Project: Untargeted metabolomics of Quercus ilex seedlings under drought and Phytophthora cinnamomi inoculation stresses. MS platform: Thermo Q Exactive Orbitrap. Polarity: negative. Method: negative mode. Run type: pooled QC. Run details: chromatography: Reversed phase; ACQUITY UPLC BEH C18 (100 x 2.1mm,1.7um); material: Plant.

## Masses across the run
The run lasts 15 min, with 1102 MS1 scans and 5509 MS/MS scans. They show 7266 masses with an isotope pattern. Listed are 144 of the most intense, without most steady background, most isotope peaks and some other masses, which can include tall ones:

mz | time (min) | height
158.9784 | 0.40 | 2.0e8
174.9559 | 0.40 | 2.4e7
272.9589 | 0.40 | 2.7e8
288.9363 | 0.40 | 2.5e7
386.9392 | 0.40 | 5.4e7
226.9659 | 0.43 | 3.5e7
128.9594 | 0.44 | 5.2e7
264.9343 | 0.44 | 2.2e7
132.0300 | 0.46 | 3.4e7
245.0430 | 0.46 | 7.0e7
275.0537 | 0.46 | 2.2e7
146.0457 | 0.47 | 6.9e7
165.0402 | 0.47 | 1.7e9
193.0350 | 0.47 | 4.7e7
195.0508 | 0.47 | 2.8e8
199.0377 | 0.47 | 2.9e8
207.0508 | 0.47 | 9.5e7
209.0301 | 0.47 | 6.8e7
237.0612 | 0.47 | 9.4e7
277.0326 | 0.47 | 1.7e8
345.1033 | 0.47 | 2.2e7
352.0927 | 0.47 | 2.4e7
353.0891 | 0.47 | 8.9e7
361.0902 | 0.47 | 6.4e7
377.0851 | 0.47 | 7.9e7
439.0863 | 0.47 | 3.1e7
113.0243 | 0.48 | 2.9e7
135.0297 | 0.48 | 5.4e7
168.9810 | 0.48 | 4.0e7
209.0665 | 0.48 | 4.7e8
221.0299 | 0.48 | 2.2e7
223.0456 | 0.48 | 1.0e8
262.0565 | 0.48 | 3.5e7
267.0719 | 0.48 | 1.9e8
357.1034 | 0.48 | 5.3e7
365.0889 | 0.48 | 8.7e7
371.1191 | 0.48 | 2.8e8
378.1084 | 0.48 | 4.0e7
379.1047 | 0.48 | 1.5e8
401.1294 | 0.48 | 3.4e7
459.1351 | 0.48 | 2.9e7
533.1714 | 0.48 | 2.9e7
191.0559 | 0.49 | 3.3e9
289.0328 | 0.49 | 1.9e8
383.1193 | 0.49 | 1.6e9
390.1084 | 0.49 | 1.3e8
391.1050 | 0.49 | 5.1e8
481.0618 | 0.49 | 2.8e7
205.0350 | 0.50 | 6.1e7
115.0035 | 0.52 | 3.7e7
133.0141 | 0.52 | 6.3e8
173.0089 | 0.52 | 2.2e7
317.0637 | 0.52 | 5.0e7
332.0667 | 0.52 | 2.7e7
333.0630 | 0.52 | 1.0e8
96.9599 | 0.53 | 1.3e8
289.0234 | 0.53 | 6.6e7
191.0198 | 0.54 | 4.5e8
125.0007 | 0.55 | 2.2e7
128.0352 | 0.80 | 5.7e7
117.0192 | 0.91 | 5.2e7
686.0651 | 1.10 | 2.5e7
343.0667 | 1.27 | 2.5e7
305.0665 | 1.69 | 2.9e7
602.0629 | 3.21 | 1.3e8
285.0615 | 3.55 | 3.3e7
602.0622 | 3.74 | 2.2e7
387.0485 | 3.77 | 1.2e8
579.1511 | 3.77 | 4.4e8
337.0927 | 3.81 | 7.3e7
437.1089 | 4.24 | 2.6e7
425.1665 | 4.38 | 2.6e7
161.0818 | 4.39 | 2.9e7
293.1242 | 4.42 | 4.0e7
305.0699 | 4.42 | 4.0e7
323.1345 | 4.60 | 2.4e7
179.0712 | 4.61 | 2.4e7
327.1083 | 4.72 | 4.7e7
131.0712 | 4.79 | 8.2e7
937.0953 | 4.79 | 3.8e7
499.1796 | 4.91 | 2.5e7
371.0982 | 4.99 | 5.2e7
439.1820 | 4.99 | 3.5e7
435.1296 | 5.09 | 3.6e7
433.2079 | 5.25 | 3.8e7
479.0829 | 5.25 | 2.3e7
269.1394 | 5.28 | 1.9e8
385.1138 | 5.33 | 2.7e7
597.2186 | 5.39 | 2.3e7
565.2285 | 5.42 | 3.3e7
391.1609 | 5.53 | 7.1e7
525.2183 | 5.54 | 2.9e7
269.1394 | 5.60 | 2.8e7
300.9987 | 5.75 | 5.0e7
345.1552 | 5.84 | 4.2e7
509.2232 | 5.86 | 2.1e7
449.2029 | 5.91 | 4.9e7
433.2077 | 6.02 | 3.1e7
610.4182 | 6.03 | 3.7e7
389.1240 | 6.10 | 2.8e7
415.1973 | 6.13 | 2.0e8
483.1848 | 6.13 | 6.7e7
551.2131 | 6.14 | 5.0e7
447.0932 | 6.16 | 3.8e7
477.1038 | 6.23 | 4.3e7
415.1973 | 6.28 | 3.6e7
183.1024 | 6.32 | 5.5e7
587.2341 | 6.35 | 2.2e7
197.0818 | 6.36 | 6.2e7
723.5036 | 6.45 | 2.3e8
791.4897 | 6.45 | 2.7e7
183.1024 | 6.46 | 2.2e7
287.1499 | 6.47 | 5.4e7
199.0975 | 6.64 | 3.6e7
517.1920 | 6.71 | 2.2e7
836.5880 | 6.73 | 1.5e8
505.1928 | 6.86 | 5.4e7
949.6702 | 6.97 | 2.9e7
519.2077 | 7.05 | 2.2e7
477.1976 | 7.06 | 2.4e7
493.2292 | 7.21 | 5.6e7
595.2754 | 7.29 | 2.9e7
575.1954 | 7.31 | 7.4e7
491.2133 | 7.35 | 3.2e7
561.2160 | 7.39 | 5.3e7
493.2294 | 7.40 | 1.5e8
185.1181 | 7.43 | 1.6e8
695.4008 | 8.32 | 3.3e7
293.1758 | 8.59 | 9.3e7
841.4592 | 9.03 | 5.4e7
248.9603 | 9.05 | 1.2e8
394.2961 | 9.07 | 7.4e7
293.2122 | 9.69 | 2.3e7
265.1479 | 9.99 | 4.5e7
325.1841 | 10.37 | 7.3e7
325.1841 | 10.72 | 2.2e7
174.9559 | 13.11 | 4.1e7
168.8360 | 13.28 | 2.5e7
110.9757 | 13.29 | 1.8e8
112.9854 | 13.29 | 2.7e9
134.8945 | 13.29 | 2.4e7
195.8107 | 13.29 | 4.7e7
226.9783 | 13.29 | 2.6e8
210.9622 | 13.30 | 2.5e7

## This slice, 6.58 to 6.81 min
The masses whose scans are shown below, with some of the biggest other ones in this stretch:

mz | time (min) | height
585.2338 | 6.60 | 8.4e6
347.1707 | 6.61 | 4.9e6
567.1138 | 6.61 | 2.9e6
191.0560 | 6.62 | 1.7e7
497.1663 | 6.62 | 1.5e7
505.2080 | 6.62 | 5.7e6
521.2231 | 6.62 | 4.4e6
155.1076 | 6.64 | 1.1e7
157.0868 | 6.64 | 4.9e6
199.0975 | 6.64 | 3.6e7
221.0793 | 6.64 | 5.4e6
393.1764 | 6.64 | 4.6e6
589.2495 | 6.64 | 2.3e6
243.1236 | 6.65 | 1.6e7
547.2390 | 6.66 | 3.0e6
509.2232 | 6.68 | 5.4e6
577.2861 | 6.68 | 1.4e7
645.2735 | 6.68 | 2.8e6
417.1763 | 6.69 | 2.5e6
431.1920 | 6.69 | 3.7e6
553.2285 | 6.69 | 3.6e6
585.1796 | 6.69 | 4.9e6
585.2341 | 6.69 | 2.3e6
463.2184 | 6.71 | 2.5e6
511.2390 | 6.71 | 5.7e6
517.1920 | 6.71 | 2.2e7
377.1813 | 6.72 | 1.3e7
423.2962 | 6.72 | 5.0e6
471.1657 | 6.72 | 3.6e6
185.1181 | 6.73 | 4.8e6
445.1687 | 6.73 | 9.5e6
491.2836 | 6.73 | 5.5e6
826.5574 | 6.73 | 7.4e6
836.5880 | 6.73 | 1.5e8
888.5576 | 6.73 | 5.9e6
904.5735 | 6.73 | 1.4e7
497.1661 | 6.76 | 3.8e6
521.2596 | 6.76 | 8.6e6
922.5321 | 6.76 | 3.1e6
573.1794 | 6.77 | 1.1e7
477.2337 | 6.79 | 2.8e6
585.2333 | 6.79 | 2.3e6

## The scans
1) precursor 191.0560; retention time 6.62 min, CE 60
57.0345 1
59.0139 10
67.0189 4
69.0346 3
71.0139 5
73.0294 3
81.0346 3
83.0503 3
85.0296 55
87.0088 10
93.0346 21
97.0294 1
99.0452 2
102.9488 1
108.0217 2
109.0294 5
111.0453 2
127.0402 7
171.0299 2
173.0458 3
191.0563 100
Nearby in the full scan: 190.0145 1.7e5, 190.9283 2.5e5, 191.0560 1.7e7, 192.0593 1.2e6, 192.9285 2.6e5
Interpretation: C7H12O6, seen as [M-H]-. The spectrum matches Quinic acid, O=C(O)C1(O)CC(O)C(O)C(O)C1 (MSI level 2).
Assigned peaks:
191.0563 C7H11O6- precursor
173.0458 C7H9O5- (H2O lost)
127.0402 C6H7O3- (CH2O2 + H2O lost)
111.0453 C6H7O2- (CH4O4 lost)
109.0294 C6H5O2-
99.0452 C5H7O2- (C2H4O4 lost)
97.0294 C5H5O2- (C2H6O4 lost)
93.0346 C6H5O-
87.0088 C3H3O3-
85.0296 C4H5O2-
83.0503 C5H7O-
81.0346 C5H5O-
73.0294 C3H5O2-
71.0139 C3H3O2-
69.0346 C4H5O-
67.0189 C4H3O-
59.0139 C2H3O2- acetate or sugar cross-ring ion
57.0345 C3H5O-

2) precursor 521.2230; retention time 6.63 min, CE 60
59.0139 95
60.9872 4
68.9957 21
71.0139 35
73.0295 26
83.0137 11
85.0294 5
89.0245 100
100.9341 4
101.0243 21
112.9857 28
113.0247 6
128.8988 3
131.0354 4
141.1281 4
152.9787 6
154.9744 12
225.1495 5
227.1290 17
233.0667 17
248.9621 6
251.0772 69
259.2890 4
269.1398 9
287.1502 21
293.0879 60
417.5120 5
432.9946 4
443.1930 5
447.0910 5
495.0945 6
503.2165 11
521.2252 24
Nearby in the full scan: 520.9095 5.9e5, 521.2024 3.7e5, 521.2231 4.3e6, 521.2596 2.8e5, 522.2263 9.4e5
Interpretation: Composition C23H37O13-; not identified further. Confidence 0.93.
Assigned peaks:
521.2252 C23H37O13- precursor
443.1930 C21H31O10- (C2H6O3 lost)
293.0879 C11H17O9-
287.1502 C14H23O6-
269.1398 C14H21O5-
251.0772 C9H15O8-
233.0667 C9H13O7-
227.1290 C12H19O4-
225.1495 C13H21O3-
141.1281 C9H17O-
131.0354 C5H7O4-
113.0247 C5H5O3-
101.0243 C4H5O3-
89.0245 C3H5O3-
85.0294 C4H5O2-
83.0137 C4H3O2-
73.0295 C3H5O2-
71.0139 C3H3O2-
59.0139 C2H3O2-

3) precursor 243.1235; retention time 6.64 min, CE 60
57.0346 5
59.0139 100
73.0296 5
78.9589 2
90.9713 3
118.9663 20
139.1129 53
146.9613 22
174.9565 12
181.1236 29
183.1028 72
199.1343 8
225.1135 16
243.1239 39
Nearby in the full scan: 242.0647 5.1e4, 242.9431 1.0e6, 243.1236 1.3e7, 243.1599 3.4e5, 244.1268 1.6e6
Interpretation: Composition C12H19O5-; not identified further. Confidence 1.00.
Assigned peaks:
243.1239 C12H19O5- precursor
225.1135 C12H17O4- (H2O lost)
199.1343 C11H19O3- (CO2 lost)
183.1028 C10H15O3- (C2H4O2 lost)
181.1236 C11H17O2- (CH2O3 lost)
139.1129 C9H15O-
73.0296 C3H5O2-
59.0139 C2H3O2-
57.0346 C3H5O-

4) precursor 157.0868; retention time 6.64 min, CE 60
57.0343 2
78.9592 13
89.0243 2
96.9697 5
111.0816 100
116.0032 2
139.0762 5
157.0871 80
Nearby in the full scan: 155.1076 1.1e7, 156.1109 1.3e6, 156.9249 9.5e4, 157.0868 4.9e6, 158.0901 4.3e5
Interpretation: Composition C8H13O3-; not identified further. Confidence 1.00.
Assigned peaks:
157.0871 C8H13O3- precursor
139.0762 C8H11O2- (H2O lost)
111.0816 C7H11O- (CH2O2 lost)

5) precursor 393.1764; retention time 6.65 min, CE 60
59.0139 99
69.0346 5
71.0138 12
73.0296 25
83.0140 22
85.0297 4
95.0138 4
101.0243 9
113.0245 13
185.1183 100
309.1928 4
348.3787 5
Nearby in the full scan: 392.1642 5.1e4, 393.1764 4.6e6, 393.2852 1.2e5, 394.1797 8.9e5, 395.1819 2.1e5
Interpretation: Composition C17H29O10-; not identified further. Confidence 1.00.
Assigned peaks:
309.1928 C14H29O7- (C3O3 lost)
185.1183 C10H17O3-
113.0245 C5H5O3-
101.0243 C4H5O3-
95.0138 C5H3O2-
85.0297 C4H5O2-
83.0140 C4H3O2-
73.0296 C3H5O2-
71.0138 C3H3O2-
69.0346 C4H5O-
59.0139 C2H3O2-

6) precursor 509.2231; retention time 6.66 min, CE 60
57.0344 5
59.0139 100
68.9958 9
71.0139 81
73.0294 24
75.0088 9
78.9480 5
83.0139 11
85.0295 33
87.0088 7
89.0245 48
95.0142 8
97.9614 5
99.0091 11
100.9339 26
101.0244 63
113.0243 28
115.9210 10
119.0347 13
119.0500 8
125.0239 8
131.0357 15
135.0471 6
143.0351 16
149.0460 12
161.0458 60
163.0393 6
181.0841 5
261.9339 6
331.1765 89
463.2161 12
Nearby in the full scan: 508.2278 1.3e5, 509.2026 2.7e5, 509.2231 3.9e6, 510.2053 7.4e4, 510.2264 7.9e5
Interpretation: Composition C22H37O13-; not identified further. Confidence 1.00.
Assigned peaks:
331.1765 C16H27O7-
163.0393 C9H7O3-
161.0458 C6H9O5-
149.0460 C5H9O5-
143.0351 C6H7O4-
131.0357 C5H7O4-
125.0239 C6H5O3-
119.0500 C8H7O-
119.0347 C4H7O4-
113.0243 C5H5O3-
101.0244 C4H5O3-
99.0091 C4H3O3-
95.0142 C5H3O2-
89.0245 C3H5O3-
87.0088 C3H3O3-
85.0295 C4H5O2-
83.0139 C4H3O2-
75.0088 C2H3O3-
73.0294 C3H5O2-
71.0139 C3H3O2-
59.0139 C2H3O2-
57.0344 C3H5O-

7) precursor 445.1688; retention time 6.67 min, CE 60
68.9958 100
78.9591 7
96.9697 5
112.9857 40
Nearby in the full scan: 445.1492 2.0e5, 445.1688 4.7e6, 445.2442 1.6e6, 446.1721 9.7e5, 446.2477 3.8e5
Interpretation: Composition C18H30NaO11-; not identified further. Another ion of the same compound would help confirm this. Confidence 0.96.
Assigned peaks:
112.9857 C2H2NaO4-
68.9958 CH2NaO2-

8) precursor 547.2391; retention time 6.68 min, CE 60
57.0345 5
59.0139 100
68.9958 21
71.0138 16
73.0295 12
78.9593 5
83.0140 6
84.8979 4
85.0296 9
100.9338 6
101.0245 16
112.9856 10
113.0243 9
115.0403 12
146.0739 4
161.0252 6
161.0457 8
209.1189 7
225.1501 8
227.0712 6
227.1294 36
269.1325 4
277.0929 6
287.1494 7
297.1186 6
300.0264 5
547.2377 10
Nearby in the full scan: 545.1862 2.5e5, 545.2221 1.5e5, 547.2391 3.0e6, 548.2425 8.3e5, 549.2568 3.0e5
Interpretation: Composition C25H39O13-; not identified further. Confidence 0.99.
Assigned peaks:
547.2377 C25H39O13- precursor
297.1186 C11H21O9-
287.1494 C14H23O6-
277.0929 C11H17O8-
227.1294 C12H19O4-
227.0712 C14H11O3-
225.1501 C13H21O3-
209.1189 C12H17O3-
161.0457 C6H9O5-
161.0252 C9H5O3-
115.0403 C5H7O3-
113.0243 C5H5O3-
101.0245 C4H5O3-
85.0296 C4H5O2-
83.0140 C4H3O2-
73.0295 C3H5O2-
71.0138 C3H3O2-
59.0139 C2H3O2-
57.0345 C3H5O-

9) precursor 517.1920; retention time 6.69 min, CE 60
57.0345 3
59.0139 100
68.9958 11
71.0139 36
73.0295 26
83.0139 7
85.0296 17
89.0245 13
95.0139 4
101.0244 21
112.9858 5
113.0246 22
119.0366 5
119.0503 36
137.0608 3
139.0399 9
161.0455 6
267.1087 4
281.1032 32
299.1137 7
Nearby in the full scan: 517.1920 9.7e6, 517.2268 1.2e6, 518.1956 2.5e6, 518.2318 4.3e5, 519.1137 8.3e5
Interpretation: Composition C23H33O13-; not identified further. Confidence 0.92.
Assigned peaks:
299.1137 C14H19O7-
281.1032 C14H17O6-
161.0455 C6H9O5-
139.0399 C7H7O3-
119.0503 C8H7O-
113.0246 C5H5O3-
101.0244 C4H5O3-
89.0245 C3H5O3-
85.0296 C4H5O2-
83.0139 C4H3O2-
73.0295 C3H5O2-
71.0139 C3H3O2-
59.0139 C2H3O2-

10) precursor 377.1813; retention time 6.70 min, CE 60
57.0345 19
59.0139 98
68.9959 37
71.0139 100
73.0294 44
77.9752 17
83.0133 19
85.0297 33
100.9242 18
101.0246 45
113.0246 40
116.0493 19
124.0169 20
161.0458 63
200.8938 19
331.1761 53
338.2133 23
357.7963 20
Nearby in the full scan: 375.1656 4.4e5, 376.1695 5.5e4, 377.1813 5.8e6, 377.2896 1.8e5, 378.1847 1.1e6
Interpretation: Composition C17H29O9-; not identified further. Confidence 1.00. Likely class: Prenol lipids.
Assigned peaks:
331.1761 C16H27O7- (CH2O2 lost)
161.0458 C6H9O5-
124.0169 C6H4O3-•
113.0246 C5H5O3-
101.0246 C4H5O3-
85.0297 C4H5O2-
83.0133 C4H3O2-
73.0294 C3H5O2-
71.0139 C3H3O2-
59.0139 C2H3O2-
57.0345 C3H5O-

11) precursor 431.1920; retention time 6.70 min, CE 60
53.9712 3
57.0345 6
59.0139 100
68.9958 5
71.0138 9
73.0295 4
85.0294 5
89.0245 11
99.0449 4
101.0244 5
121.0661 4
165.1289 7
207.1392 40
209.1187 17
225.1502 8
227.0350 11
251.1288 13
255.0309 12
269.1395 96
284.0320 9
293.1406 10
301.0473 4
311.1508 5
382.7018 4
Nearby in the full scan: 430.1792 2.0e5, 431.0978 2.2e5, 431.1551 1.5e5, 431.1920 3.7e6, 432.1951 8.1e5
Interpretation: Composition C20H31O10-; not identified further. Confidence 1.00.
Assigned peaks:
311.1508 C16H23O6-
293.1406 C16H21O5-
269.1395 C14H21O5-
251.1288 C14H19O4-
227.0350 C13H7O4-
225.1502 C13H21O3-
209.1187 C12H17O3-
207.1392 C13H19O2-
165.1289 C11H17O-
121.0661 C8H9O-
101.0244 C4H5O3-
89.0245 C3H5O3-
85.0294 C4H5O2-
71.0138 C3H3O2-
59.0139 C2H3O2-
57.0345 C3H5O-

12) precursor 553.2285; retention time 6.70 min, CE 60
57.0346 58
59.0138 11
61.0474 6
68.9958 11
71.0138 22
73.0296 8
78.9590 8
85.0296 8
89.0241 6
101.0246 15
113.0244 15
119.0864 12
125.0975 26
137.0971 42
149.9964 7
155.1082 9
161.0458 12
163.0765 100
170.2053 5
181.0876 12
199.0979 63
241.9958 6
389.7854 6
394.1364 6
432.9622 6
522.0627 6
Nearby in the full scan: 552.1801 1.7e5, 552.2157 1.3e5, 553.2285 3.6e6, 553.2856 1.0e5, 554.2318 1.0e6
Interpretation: Composition C27H37O12-; not identified further. Confidence 0.98.
Assigned peaks:
199.0979 C10H15O4-
181.0876 C10H13O3-
163.0765 C10H11O2-
161.0458 C6H9O5-
155.1082 C9H15O2-
137.0971 C9H13O-
125.0975 C8H13O-
119.0864 C9H11-
113.0244 C5H5O3-
101.0246 C4H5O3-
89.0241 C3H5O3-
85.0296 C4H5O2-
73.0296 C3H5O2-
71.0138 C3H3O2-
59.0138 C2H3O2-
57.0346 C3H5O-

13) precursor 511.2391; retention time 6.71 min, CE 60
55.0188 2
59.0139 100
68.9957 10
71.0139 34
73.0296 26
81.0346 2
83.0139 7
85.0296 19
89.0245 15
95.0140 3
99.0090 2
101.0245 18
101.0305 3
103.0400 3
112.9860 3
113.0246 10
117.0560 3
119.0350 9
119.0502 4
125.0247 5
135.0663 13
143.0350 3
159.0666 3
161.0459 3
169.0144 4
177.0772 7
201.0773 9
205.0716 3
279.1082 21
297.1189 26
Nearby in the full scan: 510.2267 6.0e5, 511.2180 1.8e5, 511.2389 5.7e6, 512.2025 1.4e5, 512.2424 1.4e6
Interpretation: Composition C22H39O13-; not identified further. Confidence 1.00.
Assigned peaks:
297.1189 C11H21O9-
279.1082 C11H19O8-
201.0773 C9H13O5-
177.0772 C7H13O5-
135.0663 C5H11O4-
125.0247 C6H5O3-
119.0502 C8H7O-
119.0350 C4H7O4-
113.0246 C5H5O3-
101.0245 C4H5O3-
89.0245 C3H5O3-
85.0296 C4H5O2-
83.0139 C4H3O2-
73.0296 C3H5O2-
71.0139 C3H3O2-
59.0139 C2H3O2-

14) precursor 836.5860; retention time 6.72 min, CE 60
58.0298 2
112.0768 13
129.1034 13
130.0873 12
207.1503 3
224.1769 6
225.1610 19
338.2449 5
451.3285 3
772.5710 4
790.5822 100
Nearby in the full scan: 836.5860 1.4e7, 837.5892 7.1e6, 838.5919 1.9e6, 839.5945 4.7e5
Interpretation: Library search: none. No confident formula. Precursor loses CH2O2 to 790.5822. By mass alone: 130.0873 C6H12NO2-, 129.1034 C6H13N2O-, 112.0768 C6H10NO-.

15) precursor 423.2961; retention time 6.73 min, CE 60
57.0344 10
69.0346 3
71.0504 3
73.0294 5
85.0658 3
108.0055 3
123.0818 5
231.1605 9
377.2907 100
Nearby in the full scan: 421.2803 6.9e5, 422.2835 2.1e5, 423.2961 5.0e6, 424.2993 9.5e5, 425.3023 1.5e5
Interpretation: Composition C21H43O8-; not identified further. Confidence 1.00.
Assigned peaks:
377.2907 C20H41O6- (CH2O2 lost)
231.1605 C12H23O4-
123.0818 C8H11O-
73.0294 C3H5O2-
57.0344 C3H5O-

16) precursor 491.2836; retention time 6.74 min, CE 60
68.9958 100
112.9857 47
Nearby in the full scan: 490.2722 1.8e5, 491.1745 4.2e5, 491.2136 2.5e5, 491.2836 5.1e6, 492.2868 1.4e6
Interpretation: Ion formula probably C22H44NaO10-. Another ion of the same compound would help confirm this. Confidence 0.86.
Assigned peaks:
112.9857 C2H2NaO4-
68.9958 CH2NaO2-

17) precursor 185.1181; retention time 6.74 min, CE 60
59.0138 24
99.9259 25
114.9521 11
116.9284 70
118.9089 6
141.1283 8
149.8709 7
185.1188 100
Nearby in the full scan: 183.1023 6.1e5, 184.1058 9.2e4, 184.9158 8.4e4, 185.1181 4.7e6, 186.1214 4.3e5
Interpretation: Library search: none. No confident formula. Precursor loses CO2 to 141.1283. By mass alone: 141.1283 C9H17O-, 59.0138 C2H3O2-.

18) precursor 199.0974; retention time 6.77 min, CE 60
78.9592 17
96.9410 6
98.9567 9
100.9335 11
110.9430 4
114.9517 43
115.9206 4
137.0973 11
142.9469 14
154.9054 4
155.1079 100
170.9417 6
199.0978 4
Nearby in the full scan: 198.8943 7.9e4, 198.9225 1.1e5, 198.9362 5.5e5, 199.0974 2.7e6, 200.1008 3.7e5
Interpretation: C10H15O4-; most likely C10H16O4 as [M-H]-. No structure assigned. Confidence 0.98.
Structure candidates for C10H16O4 [M-H]-, most likely first:
0.19 2,7-dimethyloct-4-enedioic acid, CC(CC=CCC(C)C(=O)O)C(=O)O
0.06 2,6R-Dimethyl-2E-octen-1,8-dioic acid, CC(=CCCC(C)CC(=O)O)C(=O)O
0.03 2,4,6-trimethylhept-2-enedioic acid, CC(=CC(C)CC(C)C(=O)O)C(=O)O
0.72 none of these
Assigned peaks:
199.0978 C10H15O4- precursor
155.1079 C9H15O2- (CO2 lost)
137.0973 C9H13O- (CH2O3 lost)

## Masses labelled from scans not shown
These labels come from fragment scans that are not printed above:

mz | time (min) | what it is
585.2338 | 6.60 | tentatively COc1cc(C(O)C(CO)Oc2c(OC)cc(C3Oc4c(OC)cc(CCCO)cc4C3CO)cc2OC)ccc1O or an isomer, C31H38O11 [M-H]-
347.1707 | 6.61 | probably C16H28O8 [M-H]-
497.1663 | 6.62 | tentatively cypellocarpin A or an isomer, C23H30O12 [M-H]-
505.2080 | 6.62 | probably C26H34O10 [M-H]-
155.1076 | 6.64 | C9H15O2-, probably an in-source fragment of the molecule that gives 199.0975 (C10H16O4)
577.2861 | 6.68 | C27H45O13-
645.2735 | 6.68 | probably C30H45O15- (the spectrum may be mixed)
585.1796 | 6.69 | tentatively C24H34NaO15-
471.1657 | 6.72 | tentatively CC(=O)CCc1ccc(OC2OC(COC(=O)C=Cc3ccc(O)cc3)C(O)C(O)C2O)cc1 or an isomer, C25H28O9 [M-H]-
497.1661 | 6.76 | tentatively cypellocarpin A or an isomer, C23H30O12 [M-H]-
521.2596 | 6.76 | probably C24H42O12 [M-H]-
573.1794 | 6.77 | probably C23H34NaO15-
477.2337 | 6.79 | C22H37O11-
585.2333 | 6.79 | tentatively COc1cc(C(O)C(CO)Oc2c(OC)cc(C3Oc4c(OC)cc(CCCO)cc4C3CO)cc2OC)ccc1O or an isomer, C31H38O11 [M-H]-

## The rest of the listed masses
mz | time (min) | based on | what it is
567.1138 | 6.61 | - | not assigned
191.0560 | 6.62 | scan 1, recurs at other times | putatively Quinic acid, C7H12O6 [M-H]- (perhaps background, or a peak's tail)
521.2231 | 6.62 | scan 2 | C23H37O13-
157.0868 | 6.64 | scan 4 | C8H13O3-
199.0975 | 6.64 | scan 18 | probably C10H16O4 [M-H]-
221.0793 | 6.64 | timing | probably [M+Na-2H]- of the molecule that gives 199.0975 (C10H16O4)
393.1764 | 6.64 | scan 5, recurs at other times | C17H29O10- (perhaps background, or a peak's tail)
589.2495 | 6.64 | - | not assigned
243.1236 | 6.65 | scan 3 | C12H19O5-
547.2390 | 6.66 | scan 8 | C25H39O13-
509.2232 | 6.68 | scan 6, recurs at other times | C22H37O13- (perhaps background, or a peak's tail)
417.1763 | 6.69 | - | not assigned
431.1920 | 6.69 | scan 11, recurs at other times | C20H31O10- (perhaps background, or a peak's tail)
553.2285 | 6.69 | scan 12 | C27H37O12-
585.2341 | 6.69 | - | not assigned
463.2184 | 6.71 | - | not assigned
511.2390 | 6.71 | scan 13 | C22H39O13-
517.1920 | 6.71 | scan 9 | C23H33O13-
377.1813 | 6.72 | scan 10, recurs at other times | C17H29O9- (perhaps background, or a peak's tail)
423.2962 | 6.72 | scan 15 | C21H43O8-
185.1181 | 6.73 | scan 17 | not assigned
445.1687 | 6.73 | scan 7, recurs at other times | probably C18H30NaO11- (perhaps background, or a peak's tail)
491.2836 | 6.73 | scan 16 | tentatively C22H44NaO10-
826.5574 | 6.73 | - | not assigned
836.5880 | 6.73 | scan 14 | not assigned
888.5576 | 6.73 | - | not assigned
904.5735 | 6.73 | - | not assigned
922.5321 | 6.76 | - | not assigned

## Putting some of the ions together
- At 6.64 min, 3 masses probably come from one molecule, C10H16O4: 199.0975 [M-H]-, 221.0793 [M+Na-2H]- and 155.1076 fragment.